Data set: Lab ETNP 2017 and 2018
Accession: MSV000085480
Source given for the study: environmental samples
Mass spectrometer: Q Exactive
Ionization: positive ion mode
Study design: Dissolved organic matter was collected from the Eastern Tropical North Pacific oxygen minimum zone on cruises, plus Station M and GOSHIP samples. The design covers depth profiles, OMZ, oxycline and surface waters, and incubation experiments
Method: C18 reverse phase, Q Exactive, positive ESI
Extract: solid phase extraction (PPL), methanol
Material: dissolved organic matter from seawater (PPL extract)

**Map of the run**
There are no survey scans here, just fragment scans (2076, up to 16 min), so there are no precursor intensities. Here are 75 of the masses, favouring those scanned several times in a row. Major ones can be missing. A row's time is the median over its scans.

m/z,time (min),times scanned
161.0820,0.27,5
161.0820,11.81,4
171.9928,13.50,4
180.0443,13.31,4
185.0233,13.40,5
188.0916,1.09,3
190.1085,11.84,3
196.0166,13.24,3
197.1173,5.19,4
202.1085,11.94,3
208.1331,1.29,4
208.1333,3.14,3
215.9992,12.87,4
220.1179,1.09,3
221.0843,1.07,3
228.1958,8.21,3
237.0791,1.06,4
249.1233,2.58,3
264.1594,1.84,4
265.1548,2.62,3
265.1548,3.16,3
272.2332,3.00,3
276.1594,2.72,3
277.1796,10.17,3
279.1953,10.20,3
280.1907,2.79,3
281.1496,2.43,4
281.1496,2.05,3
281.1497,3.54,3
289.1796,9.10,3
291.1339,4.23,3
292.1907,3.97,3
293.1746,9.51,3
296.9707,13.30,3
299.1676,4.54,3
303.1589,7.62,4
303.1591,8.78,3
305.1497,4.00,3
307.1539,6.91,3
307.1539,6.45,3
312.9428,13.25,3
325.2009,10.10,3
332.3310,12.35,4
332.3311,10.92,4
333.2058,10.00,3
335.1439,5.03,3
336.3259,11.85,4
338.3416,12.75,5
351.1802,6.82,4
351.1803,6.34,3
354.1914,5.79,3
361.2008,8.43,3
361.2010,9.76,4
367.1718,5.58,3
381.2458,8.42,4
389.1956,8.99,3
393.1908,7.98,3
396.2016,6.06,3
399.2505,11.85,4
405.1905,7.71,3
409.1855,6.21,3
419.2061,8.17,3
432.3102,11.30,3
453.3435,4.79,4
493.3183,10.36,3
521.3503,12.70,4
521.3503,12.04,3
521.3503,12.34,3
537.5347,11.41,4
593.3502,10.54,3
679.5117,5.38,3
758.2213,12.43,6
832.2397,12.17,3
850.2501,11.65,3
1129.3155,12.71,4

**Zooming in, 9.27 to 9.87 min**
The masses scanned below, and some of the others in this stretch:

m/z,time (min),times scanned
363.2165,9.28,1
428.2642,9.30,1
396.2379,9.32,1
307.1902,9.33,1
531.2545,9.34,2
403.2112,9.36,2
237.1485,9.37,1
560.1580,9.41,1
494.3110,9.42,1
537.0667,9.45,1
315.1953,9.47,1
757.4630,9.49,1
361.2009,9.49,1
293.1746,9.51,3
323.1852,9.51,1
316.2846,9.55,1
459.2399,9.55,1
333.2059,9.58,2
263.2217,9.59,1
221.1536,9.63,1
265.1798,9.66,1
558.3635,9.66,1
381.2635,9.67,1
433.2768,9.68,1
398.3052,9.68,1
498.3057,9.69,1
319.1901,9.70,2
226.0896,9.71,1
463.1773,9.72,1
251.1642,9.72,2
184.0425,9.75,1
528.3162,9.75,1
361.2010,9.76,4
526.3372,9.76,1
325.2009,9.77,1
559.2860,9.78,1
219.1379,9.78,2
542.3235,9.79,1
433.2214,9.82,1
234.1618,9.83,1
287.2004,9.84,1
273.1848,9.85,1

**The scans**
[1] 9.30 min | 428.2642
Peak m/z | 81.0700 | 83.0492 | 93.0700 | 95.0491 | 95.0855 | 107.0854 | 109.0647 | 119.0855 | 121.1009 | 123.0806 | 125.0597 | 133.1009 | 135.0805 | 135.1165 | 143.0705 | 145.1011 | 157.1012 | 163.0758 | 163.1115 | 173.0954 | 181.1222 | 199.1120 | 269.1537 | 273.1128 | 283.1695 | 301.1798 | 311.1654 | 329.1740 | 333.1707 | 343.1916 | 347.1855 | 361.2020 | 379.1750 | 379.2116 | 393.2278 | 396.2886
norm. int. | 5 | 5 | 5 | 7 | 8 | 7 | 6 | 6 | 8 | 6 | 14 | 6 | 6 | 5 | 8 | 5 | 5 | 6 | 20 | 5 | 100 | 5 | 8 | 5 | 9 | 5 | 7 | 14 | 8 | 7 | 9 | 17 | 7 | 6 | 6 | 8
C22H38NO7+; most likely C22H34O7 as [M+NH4]+. No structure assigned.
Assigned peaks: 393.2278 C22H33O6+ loss of H2O + NH3; 379.2116 C21H31O6+; 361.2020 C21H29O5+; 347.1855 C20H27O5+; 329.1740 C20H25O4+; 301.1798 C19H25O3+; 283.1695 C19H23O2+; 199.1120 C14H15O+; 181.1222 C11H17O2+; 173.0954 C12H13O+; 163.1115 C11H15O+; 163.0758 C10H11O2+; 157.1012 C12H13+; 145.1011 C11H13+; 143.0705 C7H11O3+; 135.1165 C10H15+; 135.0805 C9H11O+; 133.1009 C10H13+; 125.0597 C7H9O2+; 123.0806 C8H11O+; 119.0855 C9H11+; 109.0647 C7H9O+; 107.0854 C8H11+; 95.0855 C7H11+; 95.0491 C6H7O+; 93.0700 C7H9+; 83.0492 C5H7O+; 81.0700 C6H9+

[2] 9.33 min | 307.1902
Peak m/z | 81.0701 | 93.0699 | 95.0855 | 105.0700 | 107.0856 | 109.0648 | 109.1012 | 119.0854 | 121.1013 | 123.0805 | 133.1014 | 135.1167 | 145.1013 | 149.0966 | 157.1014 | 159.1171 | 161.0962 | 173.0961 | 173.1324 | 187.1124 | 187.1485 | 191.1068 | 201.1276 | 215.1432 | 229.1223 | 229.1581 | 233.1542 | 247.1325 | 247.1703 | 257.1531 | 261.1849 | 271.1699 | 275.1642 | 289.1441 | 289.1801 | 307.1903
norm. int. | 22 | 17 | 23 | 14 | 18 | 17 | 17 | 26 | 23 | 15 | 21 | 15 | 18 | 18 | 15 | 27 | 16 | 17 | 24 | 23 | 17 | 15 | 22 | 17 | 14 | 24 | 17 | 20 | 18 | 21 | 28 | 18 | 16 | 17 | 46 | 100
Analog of Damsin (C=C1C(=O)OC2C1CCC(C)C1CCC(=O)C12C); mass difference +58.0419, +C3H6O. Likely C18H26O4, observed as [M+H]+. The formula is firmer than the structure.
Assigned peaks: 307.1903 C18H27O4+ precursor; 289.1801 C18H25O3+ loss of H2O; 271.1699 C18H23O2+ loss of 2 H2O; 261.1849 C17H25O2+ loss of CH2O2; 247.1325 C15H19O3+ loss of C3H8O; 233.1542 C15H21O2+ loss of C3H6O2; 229.1581 C16H21O+ loss of C2H6O3; 229.1223 C15H17O2+; 215.1432 C15H19O+ loss of C3H8O3; 201.1276 C14H17O+; 191.1068 C12H15O2+; 187.1485 C14H19+; 187.1124 C13H15O+; 173.0961 C12H13O+; 161.0962 C11H13O+; 159.1171 C12H15+; 157.1014 C12H13+; 149.0966 C10H13O+; 145.1013 C11H13+; 133.1014 C10H13+; 123.0805 C8H11O+; 119.0854 C9H11+; 109.0648 C7H9O+; 107.0856 C8H11+; 105.0700 C8H9+; 95.0855 C7H11+; 93.0699 C7H9+; 81.0701 C6H9+

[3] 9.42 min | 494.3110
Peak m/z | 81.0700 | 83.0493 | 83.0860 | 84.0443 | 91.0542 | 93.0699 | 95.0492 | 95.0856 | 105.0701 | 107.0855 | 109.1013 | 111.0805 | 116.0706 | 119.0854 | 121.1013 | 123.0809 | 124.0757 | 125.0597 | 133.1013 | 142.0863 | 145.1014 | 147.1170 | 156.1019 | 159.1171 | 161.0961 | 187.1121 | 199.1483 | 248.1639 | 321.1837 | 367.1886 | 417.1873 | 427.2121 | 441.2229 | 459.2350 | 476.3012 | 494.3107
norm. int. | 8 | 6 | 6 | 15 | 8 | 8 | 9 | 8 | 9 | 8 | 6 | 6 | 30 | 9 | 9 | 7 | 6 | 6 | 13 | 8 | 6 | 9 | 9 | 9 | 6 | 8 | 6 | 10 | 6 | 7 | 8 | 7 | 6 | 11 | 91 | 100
The ion is C27H44NO7+.
Assigned peaks: 494.3107 C27H44NO7+ precursor; 476.3012 C27H42NO6+ loss of H2O; 248.1639 C15H22NO2+; 199.1483 C15H19+; 187.1121 C13H15O+; 161.0961 C11H13O+; 159.1171 C12H15+; 156.1019 C8H14NO2+; 147.1170 C11H15+; 145.1014 C11H13+; 142.0863 C7H12NO2+; 133.1013 C10H13+; 125.0597 C7H9O2+; 124.0757 C7H10NO+; 123.0809 C8H11O+; 119.0854 C9H11+; 116.0706 C5H10NO2+; 111.0805 C7H11O+; 109.1013 C8H13+; 107.0855 C8H11+; 105.0701 C8H9+; 95.0856 C7H11+; 95.0492 C6H7O+; 93.0699 C7H9+; 91.0542 C7H7+; 84.0443 C4H6NO+; 83.0860 C6H11+; 83.0493 C5H7O+; 81.0700 C6H9+

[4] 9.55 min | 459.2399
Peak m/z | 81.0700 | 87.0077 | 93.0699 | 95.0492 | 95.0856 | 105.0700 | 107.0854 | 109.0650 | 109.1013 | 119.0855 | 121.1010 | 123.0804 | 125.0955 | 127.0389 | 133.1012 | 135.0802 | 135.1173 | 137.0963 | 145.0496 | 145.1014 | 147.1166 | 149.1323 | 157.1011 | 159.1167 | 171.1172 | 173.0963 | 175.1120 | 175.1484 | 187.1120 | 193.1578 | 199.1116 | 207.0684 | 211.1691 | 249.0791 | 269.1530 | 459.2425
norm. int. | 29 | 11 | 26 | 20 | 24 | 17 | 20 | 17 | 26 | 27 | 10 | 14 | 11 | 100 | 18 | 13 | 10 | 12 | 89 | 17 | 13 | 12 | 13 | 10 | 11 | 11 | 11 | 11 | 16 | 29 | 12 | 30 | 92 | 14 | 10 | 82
Fragments with one fitting formula: 171.1172 C13H15+, 159.1167 C12H15+, 157.1011 C12H13+, 149.1323 C11H17+, 147.1166 C11H15+, 145.1014 C11H13+, 145.0496 C6H9O4+, 137.0963 C9H13O+, 135.1173 C10H15+, 135.0802 C9H11O+, 133.1012 C10H13+, 127.0389 C6H7O3+, 123.0804 C8H11O+, 119.0855 C9H11+, 109.1013 C8H13+, 109.0650 C7H9O+, 107.0854 C8H11+, 105.0700 C8H9+, 95.0856 C7H11+, 95.0492 C6H7O+, 93.0699 C7H9+, 87.0077 C3H3O3+, 81.0700 C6H9+. No formula scored well. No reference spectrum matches.

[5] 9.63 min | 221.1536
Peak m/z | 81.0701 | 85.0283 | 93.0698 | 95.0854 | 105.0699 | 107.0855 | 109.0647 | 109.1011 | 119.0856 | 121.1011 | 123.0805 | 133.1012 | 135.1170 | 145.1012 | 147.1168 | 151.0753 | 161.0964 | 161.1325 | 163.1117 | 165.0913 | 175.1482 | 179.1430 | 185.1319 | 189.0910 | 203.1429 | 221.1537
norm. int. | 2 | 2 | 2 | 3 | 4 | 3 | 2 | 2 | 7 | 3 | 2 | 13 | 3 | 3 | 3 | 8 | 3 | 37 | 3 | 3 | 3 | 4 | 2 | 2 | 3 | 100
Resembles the [M+H-H2O]+ spectrum of Walleminone (C=C1CC(O)C(O)C(C)C(=O)CC2C1CC2(C)C, m/z 235.1693); the precursor differs by -CH2. That gives C14H21O2+. The formula is firmer than the structure.
Assigned peaks: 221.1537 C14H21O2+ precursor; 203.1429 C14H19O+ loss of H2O; 185.1319 C14H17+ loss of 2 H2O; 175.1482 C13H19+ loss of CH2O2; 165.0913 C10H13O2+ loss of C4H8; 163.1117 C11H15O+ loss of C3H6O; 161.1325 C12H17+ loss of C2H4O2; 161.0964 C11H13O+ loss of C3H8O; 151.0753 C9H11O2+ loss of C5H10; 147.1168 C11H15+ loss of C3H6O2; 145.1012 C11H13+ loss of C3H8O2; 135.1170 C10H15+ loss of C4H6O2; 133.1012 C10H13+ loss of C4H8O2; 123.0805 C8H11O+ loss of C6H10O; 119.0856 C9H11+; 109.1011 C8H13+; 109.0647 C7H9O+; 107.0855 C8H11+; 105.0699 C8H9+; 95.0854 C7H11+; 93.0698 C7H9+; 81.0701 C6H9+

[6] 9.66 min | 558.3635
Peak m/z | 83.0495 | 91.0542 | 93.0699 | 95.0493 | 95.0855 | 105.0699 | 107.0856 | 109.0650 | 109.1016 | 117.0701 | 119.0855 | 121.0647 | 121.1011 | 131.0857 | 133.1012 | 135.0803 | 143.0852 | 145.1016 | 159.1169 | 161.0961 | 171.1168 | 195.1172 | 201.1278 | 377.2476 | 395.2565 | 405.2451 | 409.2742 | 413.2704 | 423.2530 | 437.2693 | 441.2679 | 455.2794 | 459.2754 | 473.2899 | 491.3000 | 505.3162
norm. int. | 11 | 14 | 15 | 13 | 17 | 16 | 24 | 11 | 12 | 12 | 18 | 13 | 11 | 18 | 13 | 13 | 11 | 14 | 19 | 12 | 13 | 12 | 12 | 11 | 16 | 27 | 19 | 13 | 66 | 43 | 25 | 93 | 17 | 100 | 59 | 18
C29H52NO9+; most likely C29H48O9 as [M+NH4]+. No structure assigned.
Assigned peaks: 505.3162 C29H45O7+ loss of 2 H2O + NH3; 491.3000 C28H43O7+; 473.2899 C28H41O6+; 459.2754 C27H39O6+; 455.2794 C28H39O5+; 409.2742 C27H37O3+; 201.1278 C14H17O+; 195.1172 C15H15+; 171.1168 C13H15+; 161.0961 C11H13O+; 159.1169 C12H15+; 145.1016 C11H13+; 143.0852 C11H11+; 135.0803 C9H11O+; 133.1012 C10H13+; 131.0857 C10H11+; 121.0647 C8H9O+; 119.0855 C9H11+; 117.0701 C9H9+; 109.1016 C8H13+; 109.0650 C7H9O+; 107.0856 C8H11+; 105.0699 C8H9+; 95.0855 C7H11+; 95.0493 C6H7O+; 93.0699 C7H9+; 91.0542 C7H7+; 83.0495 C5H7O+

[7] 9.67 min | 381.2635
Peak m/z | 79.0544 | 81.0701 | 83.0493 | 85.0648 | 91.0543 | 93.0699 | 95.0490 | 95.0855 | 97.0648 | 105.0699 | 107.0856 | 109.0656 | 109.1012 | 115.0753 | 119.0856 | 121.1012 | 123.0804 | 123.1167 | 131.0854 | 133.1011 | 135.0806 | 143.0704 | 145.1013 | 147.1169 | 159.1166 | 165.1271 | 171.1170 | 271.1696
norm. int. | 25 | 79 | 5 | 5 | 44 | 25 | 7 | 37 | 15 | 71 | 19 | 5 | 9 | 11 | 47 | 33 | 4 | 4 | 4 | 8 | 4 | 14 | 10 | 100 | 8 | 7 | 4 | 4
C22H37O5+; most likely C22H36O5 as [M+H]+. No structure assigned.
Assigned peaks: 171.1170 C13H15+; 165.1271 C11H17O+; 159.1166 C12H15+; 147.1169 C11H15+; 145.1013 C11H13+; 143.0704 C7H11O3+; 135.0806 C9H11O+; 133.1011 C10H13+; 131.0854 C10H11+; 123.1167 C9H15+; 123.0804 C8H11O+; 119.0856 C9H11+; 115.0753 C6H11O2+; 109.1012 C8H13+; 109.0656 C7H9O+; 107.0856 C8H11+; 105.0699 C8H9+; 97.0648 C6H9O+; 95.0855 C7H11+; 95.0490 C6H7O+; 93.0699 C7H9+; 91.0543 C7H7+; 85.0648 C5H9O+; 83.0493 C5H7O+; 81.0701 C6H9+; 79.0544 C6H7+

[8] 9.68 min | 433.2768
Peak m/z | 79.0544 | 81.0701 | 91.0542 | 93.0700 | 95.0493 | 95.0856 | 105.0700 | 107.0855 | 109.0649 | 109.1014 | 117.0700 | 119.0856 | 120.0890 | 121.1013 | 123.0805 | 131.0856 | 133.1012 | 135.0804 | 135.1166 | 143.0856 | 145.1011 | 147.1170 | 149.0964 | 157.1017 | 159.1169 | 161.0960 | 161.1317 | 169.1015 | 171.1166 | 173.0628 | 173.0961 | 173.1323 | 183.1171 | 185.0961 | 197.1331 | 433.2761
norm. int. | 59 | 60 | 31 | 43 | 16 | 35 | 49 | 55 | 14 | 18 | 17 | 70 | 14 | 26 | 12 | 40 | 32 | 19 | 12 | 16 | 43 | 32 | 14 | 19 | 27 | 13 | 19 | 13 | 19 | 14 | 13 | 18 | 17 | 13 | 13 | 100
Ranked ion formulas (unconfirmed): C26H41O3S+ 0.78. Assuming C26H41O3S+: assigned ions: 197.1331 C15H17+, 185.0961 C13H13O+, 183.1171 C14H15+, 173.1323 C13H17+, 173.0961 C12H13O+, 173.0628 C8H13O2S+, 171.1166 C13H15+, 169.1015 C13H13+, 161.1317 C12H17+, 161.0960 C11H13O+, 159.1169 C12H15+, 157.1017 C12H13+, 149.0964 C10H13O+, 147.1170 C11H15+, 145.1011 C11H13+, 143.0856 C11H11+, 135.1166 C10H15+, 135.0804 C9H11O+, 133.1012 C10H13+, 131.0856 C10H11+, 123.0805 C8H11O+, 119.0856 C9H11+, 117.0700 C9H9+, 109.1014 C8H13+, 109.0649 C7H9O+, 107.0855 C8H11+, 105.0700 C8H9+, 95.0856 C7H11+, 95.0493 C6H7O+, 93.0700 C7H9+, 91.0542 C7H7+, 81.0701 C6H9+, 79.0544 C6H7+. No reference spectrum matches.

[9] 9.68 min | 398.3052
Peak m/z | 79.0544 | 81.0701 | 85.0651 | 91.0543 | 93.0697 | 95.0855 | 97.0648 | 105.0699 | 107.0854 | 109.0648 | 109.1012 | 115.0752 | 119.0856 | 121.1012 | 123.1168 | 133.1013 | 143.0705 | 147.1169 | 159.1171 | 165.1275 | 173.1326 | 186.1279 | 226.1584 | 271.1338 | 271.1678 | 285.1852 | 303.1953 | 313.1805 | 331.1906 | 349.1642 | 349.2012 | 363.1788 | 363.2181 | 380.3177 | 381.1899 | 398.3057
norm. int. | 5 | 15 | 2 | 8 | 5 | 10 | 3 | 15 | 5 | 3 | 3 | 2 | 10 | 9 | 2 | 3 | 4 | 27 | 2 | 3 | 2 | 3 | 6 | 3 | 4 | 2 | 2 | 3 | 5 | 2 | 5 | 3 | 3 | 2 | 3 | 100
Ion formula probably C26H40NO2+.
Assigned peaks: 398.3057 C26H40NO2+ precursor; 285.1852 C19H25O2+; 226.1584 C16H20N+; 186.1279 C13H16N+; 173.1326 C13H17+; 165.1275 C11H17O+; 159.1171 C12H15+; 147.1169 C11H15+; 133.1013 C10H13+; 123.1168 C9H15+; 119.0856 C9H11+; 115.0752 C6H11O2+; 109.1012 C8H13+; 109.0648 C7H9O+; 107.0854 C8H11+; 105.0699 C8H9+; 97.0648 C6H9O+; 95.0855 C7H11+; 93.0697 C7H9+; 91.0543 C7H7+; 85.0651 C5H9O+; 81.0701 C6H9+; 79.0544 C6H7+

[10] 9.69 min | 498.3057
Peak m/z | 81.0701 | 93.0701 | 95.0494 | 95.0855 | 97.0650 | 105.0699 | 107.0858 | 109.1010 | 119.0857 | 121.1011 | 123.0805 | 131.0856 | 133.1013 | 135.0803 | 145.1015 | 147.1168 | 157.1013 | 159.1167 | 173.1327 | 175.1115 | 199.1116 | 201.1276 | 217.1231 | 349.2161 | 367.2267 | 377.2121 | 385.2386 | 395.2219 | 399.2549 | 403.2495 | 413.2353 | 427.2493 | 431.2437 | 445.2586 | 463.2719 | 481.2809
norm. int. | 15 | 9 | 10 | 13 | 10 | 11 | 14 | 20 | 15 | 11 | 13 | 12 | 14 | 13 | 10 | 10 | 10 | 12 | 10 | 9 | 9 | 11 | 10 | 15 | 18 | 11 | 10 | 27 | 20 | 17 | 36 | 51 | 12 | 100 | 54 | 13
C26H44NO8+; most likely C26H40O8 as [M+NH4]+. No structure assigned.
Assigned peaks: 481.2809 C26H41O8+ loss of NH3; 445.2586 C26H37O6+ loss of 2 H2O + NH3; 431.2437 C25H35O6+; 395.2219 C25H31O4+; 367.2267 C24H31O3+; 349.2161 C24H29O2+; 217.1231 C14H17O2+; 201.1276 C14H17O+; 199.1116 C14H15O+; 175.1115 C12H15O+; 173.1327 C13H17+; 159.1167 C12H15+; 157.1013 C12H13+; 147.1168 C11H15+; 145.1015 C11H13+; 135.0803 C9H11O+; 133.1013 C10H13+; 131.0856 C10H11+; 123.0805 C8H11O+; 119.0857 C9H11+; 109.1010 C8H13+; 107.0858 C8H11+; 105.0699 C8H9+; 97.0650 C6H9O+; 95.0855 C7H11+; 95.0494 C6H7O+; 93.0701 C7H9+; 81.0701 C6H9+

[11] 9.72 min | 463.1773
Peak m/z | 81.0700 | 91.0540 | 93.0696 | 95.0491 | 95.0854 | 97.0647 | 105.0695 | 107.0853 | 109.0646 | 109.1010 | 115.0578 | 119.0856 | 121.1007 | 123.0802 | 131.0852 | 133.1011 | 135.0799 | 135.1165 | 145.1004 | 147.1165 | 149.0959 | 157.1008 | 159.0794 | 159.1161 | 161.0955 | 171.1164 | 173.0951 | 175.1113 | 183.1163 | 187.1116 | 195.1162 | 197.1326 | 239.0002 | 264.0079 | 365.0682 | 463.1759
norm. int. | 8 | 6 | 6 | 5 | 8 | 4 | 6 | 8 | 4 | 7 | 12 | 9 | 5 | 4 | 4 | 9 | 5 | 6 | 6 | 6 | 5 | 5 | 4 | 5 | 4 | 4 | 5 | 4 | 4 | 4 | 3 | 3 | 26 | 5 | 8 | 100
Fragments with one fitting formula: 171.1164 C13H15+, 157.1008 C12H13+, 149.0959 C10H13O+, 147.1165 C11H15+, 135.1165 C10H15+, 133.1011 C10H13+, 131.0852 C10H11+, 123.0802 C8H11O+, 119.0856 C9H11+, 109.1010 C8H13+, 109.0646 C7H9O+, 107.0853 C8H11+, 105.0695 C8H9+, 97.0647 C6H9O+, 95.0854 C7H11+, 95.0491 C6H7O+, 93.0696 C7H9+, 91.0540 C7H7+, 81.0700 C6H9+. Possible markers: 91.0540 (benzyl or tropylium). No formula scored well. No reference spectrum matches.

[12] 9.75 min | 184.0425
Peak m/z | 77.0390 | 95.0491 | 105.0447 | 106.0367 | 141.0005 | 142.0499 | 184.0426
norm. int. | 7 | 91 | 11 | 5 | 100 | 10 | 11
The ion is C8H10NO2S+. Class: Benzene and substituted derivatives.
Assigned peaks: 184.0426 C8H10NO2S+ precursor; 141.0005 C6H5O2S+ loss of C2H5N; 95.0491 C6H7O+ loss of C2H3NOS; 77.0390 C6H5+

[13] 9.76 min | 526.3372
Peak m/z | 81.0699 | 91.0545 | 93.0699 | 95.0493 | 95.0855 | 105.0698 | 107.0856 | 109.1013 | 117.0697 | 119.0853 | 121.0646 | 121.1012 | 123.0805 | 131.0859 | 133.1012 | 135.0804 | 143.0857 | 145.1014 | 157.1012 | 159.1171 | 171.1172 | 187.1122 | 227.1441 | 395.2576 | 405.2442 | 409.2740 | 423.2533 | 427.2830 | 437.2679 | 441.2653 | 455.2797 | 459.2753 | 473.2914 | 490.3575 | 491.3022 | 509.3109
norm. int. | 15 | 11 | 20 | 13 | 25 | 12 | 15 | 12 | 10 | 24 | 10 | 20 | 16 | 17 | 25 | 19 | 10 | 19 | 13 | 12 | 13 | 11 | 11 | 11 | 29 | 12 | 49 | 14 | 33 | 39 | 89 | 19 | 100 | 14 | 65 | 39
C28H48NO8+; most likely C28H44O8 as [M+NH4]+. No structure assigned.
Assigned peaks: 509.3109 C28H45O8+ loss of NH3; 459.2753 C27H39O6+; 455.2797 C28H39O5+; 437.2679 C28H37O4+; 423.2533 C27H35O4+; 409.2740 C27H37O3+; 395.2576 C26H35O3+; 187.1122 C13H15O+; 171.1172 C13H15+; 159.1171 C12H15+; 157.1012 C12H13+; 145.1014 C11H13+; 143.0857 C11H11+; 135.0804 C9H11O+; 133.1012 C10H13+; 131.0859 C10H11+; 123.0805 C8H11O+; 121.0646 C8H9O+; 119.0853 C9H11+; 117.0697 C9H9+; 109.1013 C8H13+; 107.0856 C8H11+; 105.0698 C8H9+; 95.0855 C7H11+; 95.0493 C6H7O+; 93.0699 C7H9+; 91.0545 C7H7+; 81.0699 C6H9+

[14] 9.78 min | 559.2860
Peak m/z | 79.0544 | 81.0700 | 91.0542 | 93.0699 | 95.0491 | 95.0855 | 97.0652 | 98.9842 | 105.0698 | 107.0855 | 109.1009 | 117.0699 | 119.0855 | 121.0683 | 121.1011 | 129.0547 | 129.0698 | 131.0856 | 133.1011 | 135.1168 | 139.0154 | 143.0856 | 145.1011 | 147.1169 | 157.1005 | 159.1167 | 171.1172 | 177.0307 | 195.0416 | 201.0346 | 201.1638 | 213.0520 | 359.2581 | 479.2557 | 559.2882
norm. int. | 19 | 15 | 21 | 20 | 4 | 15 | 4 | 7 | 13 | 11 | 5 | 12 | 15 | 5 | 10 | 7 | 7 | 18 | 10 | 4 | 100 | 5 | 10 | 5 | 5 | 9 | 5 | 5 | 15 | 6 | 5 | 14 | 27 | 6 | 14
Ion formula probably C28H48O7PS+.
Assigned peaks: 559.2882 C28H48O7PS+ precursor; 479.2557 C26H40O6P+; 359.2581 C23H35O3+; 213.0520 C6H14O6P+; 201.1638 C15H21+; 201.0346 C5H14O4PS+; 195.0416 C6H12O5P+; 177.0307 C6H10O4P+; 171.1172 C13H15+; 159.1167 C12H15+; 157.1005 C12H13+; 147.1169 C11H15+; 145.1011 C11H13+; 143.0856 C11H11+; 139.0154 C3H8O4P+; 135.1168 C10H15+; 133.1011 C10H13+; 131.0856 C10H11+; 129.0698 C10H9+; 129.0547 C6H9O3+; 121.0683 C5H13OS+; 119.0855 C9H11+; 117.0699 C9H9+; 109.1009 C8H13+; 107.0855 C8H11+; 105.0698 C8H9+; 98.9842 H4O4P+; 97.0652 C6H9O+; 95.0855 C7H11+; 95.0491 C6H7O+; 93.0699 C7H9+; 91.0542 C7H7+; 81.0700 C6H9+; 79.0544 C6H7+

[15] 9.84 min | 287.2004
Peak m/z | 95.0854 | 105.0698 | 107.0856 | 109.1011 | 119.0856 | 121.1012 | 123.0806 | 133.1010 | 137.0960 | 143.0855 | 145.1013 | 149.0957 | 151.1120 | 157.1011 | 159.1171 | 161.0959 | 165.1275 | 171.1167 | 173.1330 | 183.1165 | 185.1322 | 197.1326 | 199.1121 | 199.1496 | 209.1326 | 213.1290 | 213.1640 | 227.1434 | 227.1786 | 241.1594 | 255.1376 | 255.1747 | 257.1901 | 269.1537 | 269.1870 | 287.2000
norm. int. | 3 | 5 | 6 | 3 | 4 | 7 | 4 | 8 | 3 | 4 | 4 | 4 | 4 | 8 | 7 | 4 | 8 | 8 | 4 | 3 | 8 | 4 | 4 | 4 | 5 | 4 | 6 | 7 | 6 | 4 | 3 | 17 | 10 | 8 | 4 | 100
The ion is C19H27O2+.
Assigned peaks: 287.2000 C19H27O2+ precursor; 257.1901 C18H25O+ loss of CH2O; 255.1747 C18H23O+ loss of CH4O; 241.1594 C17H21O+ loss of C2H6O; 227.1786 C17H23+ loss of C2H4O2; 227.1434 C16H19O+ loss of C3H8O; 213.1640 C16H21+ loss of C3H6O2; 209.1326 C16H17+; 199.1121 C14H15O+ loss of C5H12O; 197.1326 C15H17+ loss of C4H10O2; 185.1322 C14H17+; 183.1165 C14H15+; 173.1330 C13H17+; 171.1167 C13H15+; 165.1275 C11H17O+; 161.0959 C11H13O+; 159.1171 C12H15+; 157.1011 C12H13+; 151.1120 C10H15O+; 149.0957 C10H13O+; 145.1013 C11H13+; 143.0855 C11H11+; 137.0960 C9H13O+; 133.1010 C10H13+; 123.0806 C8H11O+; 119.0856 C9H11+; 109.1011 C8H13+; 107.0856 C8H11+; 105.0698 C8H9+; 95.0854 C7H11+

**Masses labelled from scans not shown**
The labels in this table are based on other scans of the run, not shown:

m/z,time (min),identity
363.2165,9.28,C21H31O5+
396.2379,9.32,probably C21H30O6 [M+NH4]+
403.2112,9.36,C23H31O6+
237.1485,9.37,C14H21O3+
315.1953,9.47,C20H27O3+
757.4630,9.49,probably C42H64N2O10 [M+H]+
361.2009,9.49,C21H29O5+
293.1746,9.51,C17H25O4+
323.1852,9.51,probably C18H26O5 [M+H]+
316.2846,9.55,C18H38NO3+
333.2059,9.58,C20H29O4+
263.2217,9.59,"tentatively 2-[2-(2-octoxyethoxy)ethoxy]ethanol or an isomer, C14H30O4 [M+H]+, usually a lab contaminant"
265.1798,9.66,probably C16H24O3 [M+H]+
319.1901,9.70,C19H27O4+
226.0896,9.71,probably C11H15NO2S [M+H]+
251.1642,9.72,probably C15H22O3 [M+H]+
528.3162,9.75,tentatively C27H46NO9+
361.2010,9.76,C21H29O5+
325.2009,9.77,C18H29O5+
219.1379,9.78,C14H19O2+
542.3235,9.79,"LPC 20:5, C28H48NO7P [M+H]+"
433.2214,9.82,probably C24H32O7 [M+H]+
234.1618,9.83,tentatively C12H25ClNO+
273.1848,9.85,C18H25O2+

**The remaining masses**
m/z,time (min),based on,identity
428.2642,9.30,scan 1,probably C22H34O7 [M+NH4]+
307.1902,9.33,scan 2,probably C18H26O4 [M+H]+
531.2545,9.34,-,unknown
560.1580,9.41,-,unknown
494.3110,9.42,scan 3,C27H44NO7+
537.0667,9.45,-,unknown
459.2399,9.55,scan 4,unknown
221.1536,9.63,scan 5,C14H21O2+
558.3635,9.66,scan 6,probably C29H48O9 [M+NH4]+
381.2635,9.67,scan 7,probably C22H36O5 [M+H]+
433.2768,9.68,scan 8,unknown
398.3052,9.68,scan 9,tentatively C26H40NO2+
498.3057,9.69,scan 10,probably C26H40O8 [M+NH4]+
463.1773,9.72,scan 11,unknown
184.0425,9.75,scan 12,C8H10NO2S+
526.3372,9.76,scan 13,probably C28H44O8 [M+NH4]+
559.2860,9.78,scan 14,tentatively C28H48O7PS+
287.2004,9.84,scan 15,C19H27O2+